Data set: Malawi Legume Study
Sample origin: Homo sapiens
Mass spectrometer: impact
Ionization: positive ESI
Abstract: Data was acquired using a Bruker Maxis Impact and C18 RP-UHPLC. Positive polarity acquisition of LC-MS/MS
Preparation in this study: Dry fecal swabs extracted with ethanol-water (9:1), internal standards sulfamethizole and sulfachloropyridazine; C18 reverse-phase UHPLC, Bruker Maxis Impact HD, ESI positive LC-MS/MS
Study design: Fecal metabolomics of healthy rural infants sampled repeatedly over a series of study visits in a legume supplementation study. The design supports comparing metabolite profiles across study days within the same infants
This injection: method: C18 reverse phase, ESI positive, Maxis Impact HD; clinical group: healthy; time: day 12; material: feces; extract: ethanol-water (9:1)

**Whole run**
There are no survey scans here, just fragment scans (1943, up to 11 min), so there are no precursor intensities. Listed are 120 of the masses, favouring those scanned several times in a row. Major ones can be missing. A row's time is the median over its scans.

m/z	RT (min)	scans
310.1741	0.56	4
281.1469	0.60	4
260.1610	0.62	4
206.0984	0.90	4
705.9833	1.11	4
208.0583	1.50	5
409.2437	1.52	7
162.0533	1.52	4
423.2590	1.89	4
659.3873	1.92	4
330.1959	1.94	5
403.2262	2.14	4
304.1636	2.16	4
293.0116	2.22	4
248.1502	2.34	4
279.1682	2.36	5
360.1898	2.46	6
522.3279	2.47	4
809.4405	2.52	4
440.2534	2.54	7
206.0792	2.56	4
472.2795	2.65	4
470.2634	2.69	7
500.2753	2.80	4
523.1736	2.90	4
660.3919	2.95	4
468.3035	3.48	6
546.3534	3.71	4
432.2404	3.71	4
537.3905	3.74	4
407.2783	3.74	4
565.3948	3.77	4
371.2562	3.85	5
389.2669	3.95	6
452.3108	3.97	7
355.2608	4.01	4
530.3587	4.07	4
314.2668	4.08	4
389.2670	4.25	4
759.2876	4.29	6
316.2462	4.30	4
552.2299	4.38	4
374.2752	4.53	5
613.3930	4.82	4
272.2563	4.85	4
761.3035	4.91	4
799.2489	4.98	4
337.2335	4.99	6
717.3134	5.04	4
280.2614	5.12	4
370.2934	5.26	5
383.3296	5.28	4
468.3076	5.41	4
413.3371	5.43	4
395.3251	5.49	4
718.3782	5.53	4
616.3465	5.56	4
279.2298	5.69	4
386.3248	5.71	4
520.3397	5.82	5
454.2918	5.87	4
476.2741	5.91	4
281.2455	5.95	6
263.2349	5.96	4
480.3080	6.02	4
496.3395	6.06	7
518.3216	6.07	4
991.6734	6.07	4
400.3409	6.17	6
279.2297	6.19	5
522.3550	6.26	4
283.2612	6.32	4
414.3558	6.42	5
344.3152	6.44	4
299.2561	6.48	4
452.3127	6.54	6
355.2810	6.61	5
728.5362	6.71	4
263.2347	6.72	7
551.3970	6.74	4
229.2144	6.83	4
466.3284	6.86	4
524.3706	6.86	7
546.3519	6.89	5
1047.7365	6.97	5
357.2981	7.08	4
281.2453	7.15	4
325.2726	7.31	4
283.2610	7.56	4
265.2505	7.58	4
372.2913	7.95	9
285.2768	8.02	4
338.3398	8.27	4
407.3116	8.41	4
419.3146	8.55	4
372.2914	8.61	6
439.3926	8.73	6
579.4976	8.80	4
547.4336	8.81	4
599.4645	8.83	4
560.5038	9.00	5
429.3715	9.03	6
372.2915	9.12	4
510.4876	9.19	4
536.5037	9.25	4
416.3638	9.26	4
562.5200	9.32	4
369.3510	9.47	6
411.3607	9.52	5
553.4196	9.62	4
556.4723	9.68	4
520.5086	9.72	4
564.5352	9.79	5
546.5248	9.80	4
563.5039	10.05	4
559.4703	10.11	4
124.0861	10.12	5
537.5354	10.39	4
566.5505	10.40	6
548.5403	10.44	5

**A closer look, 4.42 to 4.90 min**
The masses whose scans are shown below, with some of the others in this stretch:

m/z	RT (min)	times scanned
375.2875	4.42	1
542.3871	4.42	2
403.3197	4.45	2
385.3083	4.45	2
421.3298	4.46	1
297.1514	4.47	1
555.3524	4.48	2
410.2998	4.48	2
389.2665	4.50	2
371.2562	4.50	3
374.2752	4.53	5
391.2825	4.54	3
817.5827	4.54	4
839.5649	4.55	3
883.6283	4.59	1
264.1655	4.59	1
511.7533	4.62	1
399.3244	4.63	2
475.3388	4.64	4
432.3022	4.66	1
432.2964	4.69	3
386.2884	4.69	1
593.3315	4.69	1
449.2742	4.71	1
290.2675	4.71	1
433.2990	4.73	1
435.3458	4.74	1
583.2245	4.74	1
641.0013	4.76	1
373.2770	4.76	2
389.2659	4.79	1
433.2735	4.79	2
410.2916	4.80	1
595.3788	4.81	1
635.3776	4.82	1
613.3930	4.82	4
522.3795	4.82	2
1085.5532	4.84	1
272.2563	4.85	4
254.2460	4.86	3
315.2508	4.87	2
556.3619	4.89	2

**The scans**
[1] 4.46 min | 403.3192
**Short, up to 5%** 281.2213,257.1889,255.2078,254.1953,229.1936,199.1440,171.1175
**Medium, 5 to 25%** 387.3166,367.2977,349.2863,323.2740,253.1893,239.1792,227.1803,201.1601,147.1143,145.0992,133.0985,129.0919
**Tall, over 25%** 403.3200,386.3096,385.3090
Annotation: [M+H-2H2O]+ of C26H46O5; a weak lead is CC(CCC(O)CCO)C1CCC2C3C(O)CC4CC(O)CCC4(C)C3CC(O)C12C or something close to it.
Assigned peaks: m/z 129.0919 C7H13O2+ | m/z 145.0992 C11H13+ | m/z 171.1175 C13H15+ | m/z 227.1803 C17H23+ | m/z 229.1936 C17H25+ | m/z 255.2078 C19H27+ | m/z 323.2740 C24H35+ | m/z 349.2863 C26H37+ | m/z 367.2977 C26H39O+ | m/z 385.3090 C26H41O2+ | m/z 403.3200 C26H43O3+ (precursor)

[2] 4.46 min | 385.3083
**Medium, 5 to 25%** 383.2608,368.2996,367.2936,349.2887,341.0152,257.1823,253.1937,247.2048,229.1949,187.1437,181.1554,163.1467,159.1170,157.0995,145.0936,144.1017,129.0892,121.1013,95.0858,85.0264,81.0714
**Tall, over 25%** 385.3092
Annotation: Ion formula probably C26H41O2+.
Assigned peaks: m/z 81.0714 C6H9+ | m/z 85.0264 C4H5O2+ | m/z 95.0858 C7H11+ | m/z 121.1013 C9H13+ | m/z 129.0892 C7H13O2+ | m/z 157.0995 C12H13+ | m/z 159.1170 C12H15+ | m/z 163.1467 C12H19+ | m/z 229.1949 C17H25+ | m/z 247.2048 C17H27O+ | m/z 253.1937 C19H25+ | m/z 349.2887 C26H37+ | m/z 385.3092 C26H41O2+ (precursor)

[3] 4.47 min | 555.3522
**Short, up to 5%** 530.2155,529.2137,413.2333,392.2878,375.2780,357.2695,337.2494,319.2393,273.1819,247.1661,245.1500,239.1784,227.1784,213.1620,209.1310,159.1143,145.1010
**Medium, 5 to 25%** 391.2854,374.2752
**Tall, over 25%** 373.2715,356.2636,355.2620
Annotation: Likely formula C30H50O9 ([M+H]+, ion C30H51O9+). Much of the strong signal is not assigned to this ion.

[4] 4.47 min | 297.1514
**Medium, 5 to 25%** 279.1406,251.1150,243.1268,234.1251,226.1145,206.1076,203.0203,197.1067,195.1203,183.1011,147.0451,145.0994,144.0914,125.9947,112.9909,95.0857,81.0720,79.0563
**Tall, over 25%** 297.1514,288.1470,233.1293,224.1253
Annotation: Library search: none. No formula scored well. Precursor loses H2O to 279.1406. Low-mass fragments fit 95.0857 C7H11+.

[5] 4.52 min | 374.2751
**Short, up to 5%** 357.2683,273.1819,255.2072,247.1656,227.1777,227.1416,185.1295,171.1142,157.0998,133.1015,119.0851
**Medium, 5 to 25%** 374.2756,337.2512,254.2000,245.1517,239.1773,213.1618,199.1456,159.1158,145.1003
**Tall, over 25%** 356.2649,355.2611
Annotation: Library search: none. Ranked ion formulas (unconfirmed): C22H36N3O2+, score 0.65. The first would be C22H35N3O2 as [M+H]+. If C22H36N3O2+: assigned product ions: 273.1819 C18H25O2+, 245.1517 C16H21O2+, 213.1618 C16H21+, 185.1295 C9H17N2O2+, 159.1158 C12H15+, 145.1003 C11H13+.

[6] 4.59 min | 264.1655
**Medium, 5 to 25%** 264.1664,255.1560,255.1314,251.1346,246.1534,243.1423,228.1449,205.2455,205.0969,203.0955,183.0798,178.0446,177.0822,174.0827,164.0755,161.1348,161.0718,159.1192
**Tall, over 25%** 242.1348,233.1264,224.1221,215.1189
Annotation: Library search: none. No formula scored well. Precursor loses 2 H2O to 228.1449.

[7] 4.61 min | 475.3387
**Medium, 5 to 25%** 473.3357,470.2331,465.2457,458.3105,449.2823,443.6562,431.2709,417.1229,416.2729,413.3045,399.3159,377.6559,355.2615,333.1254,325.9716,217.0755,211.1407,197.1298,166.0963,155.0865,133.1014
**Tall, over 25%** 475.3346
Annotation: Ion formula probably C29H47O5+. A better scan would help confirm this.

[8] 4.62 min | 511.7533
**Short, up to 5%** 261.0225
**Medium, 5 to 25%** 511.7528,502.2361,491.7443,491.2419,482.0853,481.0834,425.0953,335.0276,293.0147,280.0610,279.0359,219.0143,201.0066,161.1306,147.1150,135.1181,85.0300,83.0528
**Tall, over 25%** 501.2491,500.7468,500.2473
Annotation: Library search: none. No formula scored well. Low-mass fragments fit 135.1181 C10H15+, 85.0300 C4H5O2+.

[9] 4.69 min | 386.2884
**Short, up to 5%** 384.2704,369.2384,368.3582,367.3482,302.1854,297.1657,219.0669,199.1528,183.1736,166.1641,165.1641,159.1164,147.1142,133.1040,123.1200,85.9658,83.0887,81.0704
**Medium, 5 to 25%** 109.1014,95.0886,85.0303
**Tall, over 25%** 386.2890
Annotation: Ion formula probably C21H40NO5+.

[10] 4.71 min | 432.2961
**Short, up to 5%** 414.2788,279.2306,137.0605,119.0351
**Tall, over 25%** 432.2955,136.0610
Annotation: Likely formula C23H37N5O3 ([M+H]+, ion C23H38N5O3+).
Assigned peaks: m/z 136.0610 C5H6N5+ | m/z 137.0605 C8H9O2+ | m/z 279.2306 C18H31O2+ | m/z 432.2955 C23H38N5O3+ (precursor)
Candidates for C23H37N5O3 [M+H]+, with the chance of each: O=C(O)CCCCCCCCCCCCCCCCC(=O)Nc1ncnc2nc[nH]c12 (in silico) (0.15) | 10-(6-aminopurin-9-yl)-8-oxooctadecanoic acid, CCCCCCCCC(CC(=O)CCCCCCC(=O)O)n1cnc2c(N)ncnc21 (0.06) | something else (0.79)

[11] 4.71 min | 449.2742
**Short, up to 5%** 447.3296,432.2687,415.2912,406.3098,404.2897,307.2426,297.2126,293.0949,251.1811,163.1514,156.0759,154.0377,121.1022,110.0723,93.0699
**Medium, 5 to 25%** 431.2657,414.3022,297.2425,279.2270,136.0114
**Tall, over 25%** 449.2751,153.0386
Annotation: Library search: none. Ranked ion formulas (unconfirmed): C23H37N4O5+, score 0.25. Precursor loses H2O to 431.2657.

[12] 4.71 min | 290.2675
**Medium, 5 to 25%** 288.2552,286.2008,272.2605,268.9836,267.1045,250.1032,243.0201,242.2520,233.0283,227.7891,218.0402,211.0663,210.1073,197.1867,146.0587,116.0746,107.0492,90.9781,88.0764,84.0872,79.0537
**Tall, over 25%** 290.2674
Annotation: Ion formula probably C16H36NO3+. A better scan would help confirm this.

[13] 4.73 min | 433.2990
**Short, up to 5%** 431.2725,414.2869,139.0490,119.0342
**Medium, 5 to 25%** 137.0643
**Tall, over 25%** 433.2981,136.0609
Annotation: Likely formula C23H37N5O3 ([M+H]+, ion C23H38N5O3+). What was isolated is the M+1 isotope of that ion.

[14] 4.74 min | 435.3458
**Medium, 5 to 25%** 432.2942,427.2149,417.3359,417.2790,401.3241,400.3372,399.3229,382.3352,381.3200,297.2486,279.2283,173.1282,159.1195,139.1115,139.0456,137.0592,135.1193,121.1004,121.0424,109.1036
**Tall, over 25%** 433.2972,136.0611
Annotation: Ion formula probably C27H47O4+. Much of the strong signal is not assigned to this ion.

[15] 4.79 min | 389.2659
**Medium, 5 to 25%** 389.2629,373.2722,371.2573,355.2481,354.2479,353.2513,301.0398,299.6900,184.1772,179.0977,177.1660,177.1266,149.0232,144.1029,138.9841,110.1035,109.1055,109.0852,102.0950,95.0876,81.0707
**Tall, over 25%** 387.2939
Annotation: Ion formula probably C24H37O4+. A better scan would help confirm this. Much of the strong signal is not assigned to this ion.

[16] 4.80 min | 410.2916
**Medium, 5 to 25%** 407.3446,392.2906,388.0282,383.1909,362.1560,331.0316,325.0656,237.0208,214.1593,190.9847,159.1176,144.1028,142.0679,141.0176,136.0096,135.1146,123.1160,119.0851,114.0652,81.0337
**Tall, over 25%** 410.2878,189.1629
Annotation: Ion formula probably C23H40NO5+. A better scan would help confirm this.

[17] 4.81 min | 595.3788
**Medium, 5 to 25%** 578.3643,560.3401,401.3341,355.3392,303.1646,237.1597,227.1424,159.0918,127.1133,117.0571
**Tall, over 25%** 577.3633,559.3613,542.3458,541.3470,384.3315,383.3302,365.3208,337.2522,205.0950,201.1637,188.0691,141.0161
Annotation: Ion formula probably C33H55O9+. A better scan would help confirm this.

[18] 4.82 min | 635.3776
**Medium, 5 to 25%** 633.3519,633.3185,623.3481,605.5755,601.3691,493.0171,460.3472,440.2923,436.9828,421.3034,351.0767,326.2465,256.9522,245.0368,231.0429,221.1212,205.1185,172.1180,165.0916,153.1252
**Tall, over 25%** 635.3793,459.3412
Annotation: Ion formula probably C33H56NaO10+. A better scan would help confirm this.

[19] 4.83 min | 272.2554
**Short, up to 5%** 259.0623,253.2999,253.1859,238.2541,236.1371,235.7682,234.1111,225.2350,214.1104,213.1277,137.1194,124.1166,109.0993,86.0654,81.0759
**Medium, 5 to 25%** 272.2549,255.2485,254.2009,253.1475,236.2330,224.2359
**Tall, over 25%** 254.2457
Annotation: Likely formula C16H33NO2 ([M+H]+, ion C16H34NO2+). A better scan would help confirm this.
Assigned peaks: m/z 224.2359 C15H30N+ | m/z 254.2457 C16H32NO+ | m/z 272.2549 C16H34NO2+ (precursor)

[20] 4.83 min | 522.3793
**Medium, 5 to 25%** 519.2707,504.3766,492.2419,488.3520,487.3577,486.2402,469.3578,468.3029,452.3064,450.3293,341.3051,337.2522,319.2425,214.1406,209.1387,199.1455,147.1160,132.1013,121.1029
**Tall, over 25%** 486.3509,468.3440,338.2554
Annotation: Ion formula C30H52NO6+; adduct and structure open. A better scan would help confirm this.
Assigned peaks: m/z 132.1013 C6H14NO2+ | m/z 147.1160 C11H15+ | m/z 199.1455 C15H19+ | m/z 209.1387 C9H21O5+ | m/z 214.1406 C11H20NO3+ | m/z 338.2554 C16H36NO6+ | m/z 341.3051 C21H41O3+ | m/z 468.3440 C30H46NO3+ | m/z 486.3509 C30H48NO4+
Candidates for C30H51NO6 [M+H]+, with the chance of each: CC(CCC(=O)NCCCCCC(=O)O)C1CCC2C3C(O)CC4CC(O)CCC4(C)C3CC(O)C12C (0.19) | CCOC(=O)CCCNC(=O)CCC(C)C1CCC2C3C(O)CC4CC(O)CCC4(C)C3CC(O)C12C (0.07) | COC(=O)C(NC(=O)CCC(C)C1CCC2C3C(O)CC4CC(O)CCC4(C)C3CC(O)C12C)C(C)C (0.05) | something else (0.69)

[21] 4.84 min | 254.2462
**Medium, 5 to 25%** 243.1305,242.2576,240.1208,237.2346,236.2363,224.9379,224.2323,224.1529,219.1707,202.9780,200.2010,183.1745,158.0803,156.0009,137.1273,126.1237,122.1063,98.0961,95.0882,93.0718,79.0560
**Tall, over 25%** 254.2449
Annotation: Ion formula probably C16H32NO+.

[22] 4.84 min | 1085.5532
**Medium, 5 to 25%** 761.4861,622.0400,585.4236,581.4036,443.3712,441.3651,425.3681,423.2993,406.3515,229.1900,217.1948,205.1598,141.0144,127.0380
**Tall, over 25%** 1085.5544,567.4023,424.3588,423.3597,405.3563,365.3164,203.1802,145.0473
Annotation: Ion formula probably C54H85O22+.
Assigned peaks: m/z 127.0380 C6H7O3+ | m/z 145.0473 C6H9O4+ | m/z 203.1802 C15H23+ | m/z 205.1598 C14H21O+ | m/z 217.1948 C16H25+ | m/z 365.3164 C27H41+ | m/z 405.3563 C23H49O5+ | m/z 423.2993 C32H39+ | m/z 423.3597 C30H47O+ | m/z 443.3712 C26H51O5+ | m/z 1085.5544 C54H85O22+ (precursor)
Candidates for C54H84O22 [M+H]+, with the chance of each: CC1=C(O)C(=O)CC(OC2CC(C)(C)CC3C4=CCC5C6(C)CCC(OC7OC(C(=O)O)C(O)C(O)C7OC7OC(CO)C(O)C(O)C7OC7OC(CO)C(O)C(O)C7O)C(C)(CO)C6CCC5(C)C4(C)CCC23C)O1 (0.39) | something else (0.61)

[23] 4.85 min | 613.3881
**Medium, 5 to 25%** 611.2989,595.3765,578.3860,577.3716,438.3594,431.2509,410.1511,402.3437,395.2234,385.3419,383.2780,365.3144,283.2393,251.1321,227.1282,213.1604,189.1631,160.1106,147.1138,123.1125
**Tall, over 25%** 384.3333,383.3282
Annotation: Ion formula probably C33H57O10+.
Assigned peaks: m/z 189.1631 C14H21+ | m/z 227.1282 C12H19O4+ | m/z 283.2393 C21H31+ | m/z 383.2780 C22H39O5+ | m/z 383.3282 C27H43O+ | m/z 385.3419 C27H45O+ | m/z 395.2234 C18H35O9+ | m/z 577.3716 C33H53O8+ | m/z 595.3765 C33H55O9+
Candidates for C33H56O10 [M+H]+, with the chance of each: cholestane-3,7,12,25-tetrol-3-glucuronide, CC(CCCC(C)(C)O)C1CCC2C3C(O)CC4CC(OC5OC(C(=O)O)C(O)C(O)C5O)CCC4(C)C3CC(O)C12C (0.16) | something else (0.84)

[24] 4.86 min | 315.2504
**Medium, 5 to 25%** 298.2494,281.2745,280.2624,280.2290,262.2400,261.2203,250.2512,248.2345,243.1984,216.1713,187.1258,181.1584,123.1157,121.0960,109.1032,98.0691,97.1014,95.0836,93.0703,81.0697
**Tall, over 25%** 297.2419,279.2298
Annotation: Ion formula probably C18H35O4+.
Assigned peaks: m/z 81.0697 C6H9+ | m/z 93.0703 C7H9+ | m/z 95.0836 C7H11+ | m/z 97.1014 C7H13+ | m/z 123.1157 C9H15+ | m/z 181.1584 C12H21O+ | m/z 261.2203 C18H29O+ | m/z 279.2298 C18H31O2+ | m/z 297.2419 C18H33O3+

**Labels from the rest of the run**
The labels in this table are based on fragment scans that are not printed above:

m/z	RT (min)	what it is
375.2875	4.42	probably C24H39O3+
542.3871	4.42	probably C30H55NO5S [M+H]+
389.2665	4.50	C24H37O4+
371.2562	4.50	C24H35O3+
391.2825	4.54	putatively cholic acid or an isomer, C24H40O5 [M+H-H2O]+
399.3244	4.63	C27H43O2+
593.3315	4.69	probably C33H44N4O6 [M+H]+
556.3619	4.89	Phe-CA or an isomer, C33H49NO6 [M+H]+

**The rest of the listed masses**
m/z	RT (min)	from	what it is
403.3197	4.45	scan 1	tentatively CC(CCC(O)CCO)C1CCC2C3C(O)CC4CC(O)CCC4(C)C3CC(O)C12C or an isomer, C26H46O5 [M+H-2H2O]+
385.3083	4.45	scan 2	tentatively C26H41O2+
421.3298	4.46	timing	probably [M+H-H2O]+ of the molecule that gives 403.3197 (C26H46O5)
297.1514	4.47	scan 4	unknown
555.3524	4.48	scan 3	probably C30H50O9 [M+H]+ (the spectrum may be mixed)
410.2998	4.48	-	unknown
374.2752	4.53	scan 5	unknown
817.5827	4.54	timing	probably [2M+H]+ of the molecule that gives 391.2825 (putatively cholic acid or an isomer)
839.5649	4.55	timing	probably [2M+Na]+ of the molecule that gives 391.2825 (putatively cholic acid or an isomer)
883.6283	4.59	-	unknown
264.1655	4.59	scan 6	unknown
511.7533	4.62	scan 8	unknown
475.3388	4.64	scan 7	tentatively C29H47O5+
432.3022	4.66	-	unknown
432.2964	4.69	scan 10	probably C23H37N5O3 [M+H]+
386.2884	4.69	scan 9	tentatively C21H40NO5+
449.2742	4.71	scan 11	unknown
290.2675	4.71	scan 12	tentatively C16H36NO3+
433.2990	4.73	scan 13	perhaps an isotope peak of C23H38N5O3+
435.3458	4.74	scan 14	tentatively C27H47O4+ (the spectrum may be mixed)
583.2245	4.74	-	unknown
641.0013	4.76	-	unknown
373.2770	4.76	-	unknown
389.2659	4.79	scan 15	tentatively C24H37O4+ (the spectrum may be mixed)
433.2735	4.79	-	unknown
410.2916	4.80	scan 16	tentatively C23H40NO5+
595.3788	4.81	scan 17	tentatively C33H55O9+
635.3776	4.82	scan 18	tentatively C33H56NaO10+
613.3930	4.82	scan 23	tentatively C33H57O10+
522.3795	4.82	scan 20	probably C30H52NO6+
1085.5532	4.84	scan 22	tentatively C54H85O22+
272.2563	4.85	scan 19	probably C16H33NO2 [M+H]+
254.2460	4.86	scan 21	tentatively C16H32NO+
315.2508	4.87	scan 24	tentatively C18H35O4+

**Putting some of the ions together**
- At 4.45 min, 2 masses probably come from one molecule, tentatively CC(CCC(O)CCO)C1CCC2C3C(O)CC4CC(O)CCC4(C)C3CC(O)C12C or an isomer (C26H46O5): 403.3197 [M+H-2H2O]+ and 421.3298 [M+H-H2O]+.
- At 4.54 min, 3 masses probably come from one molecule, putatively cholic acid or an isomer (C24H40O5): 391.2825 [M+H-H2O]+, 817.5827 [2M+H]+ and 839.5649 [2M+Na]+.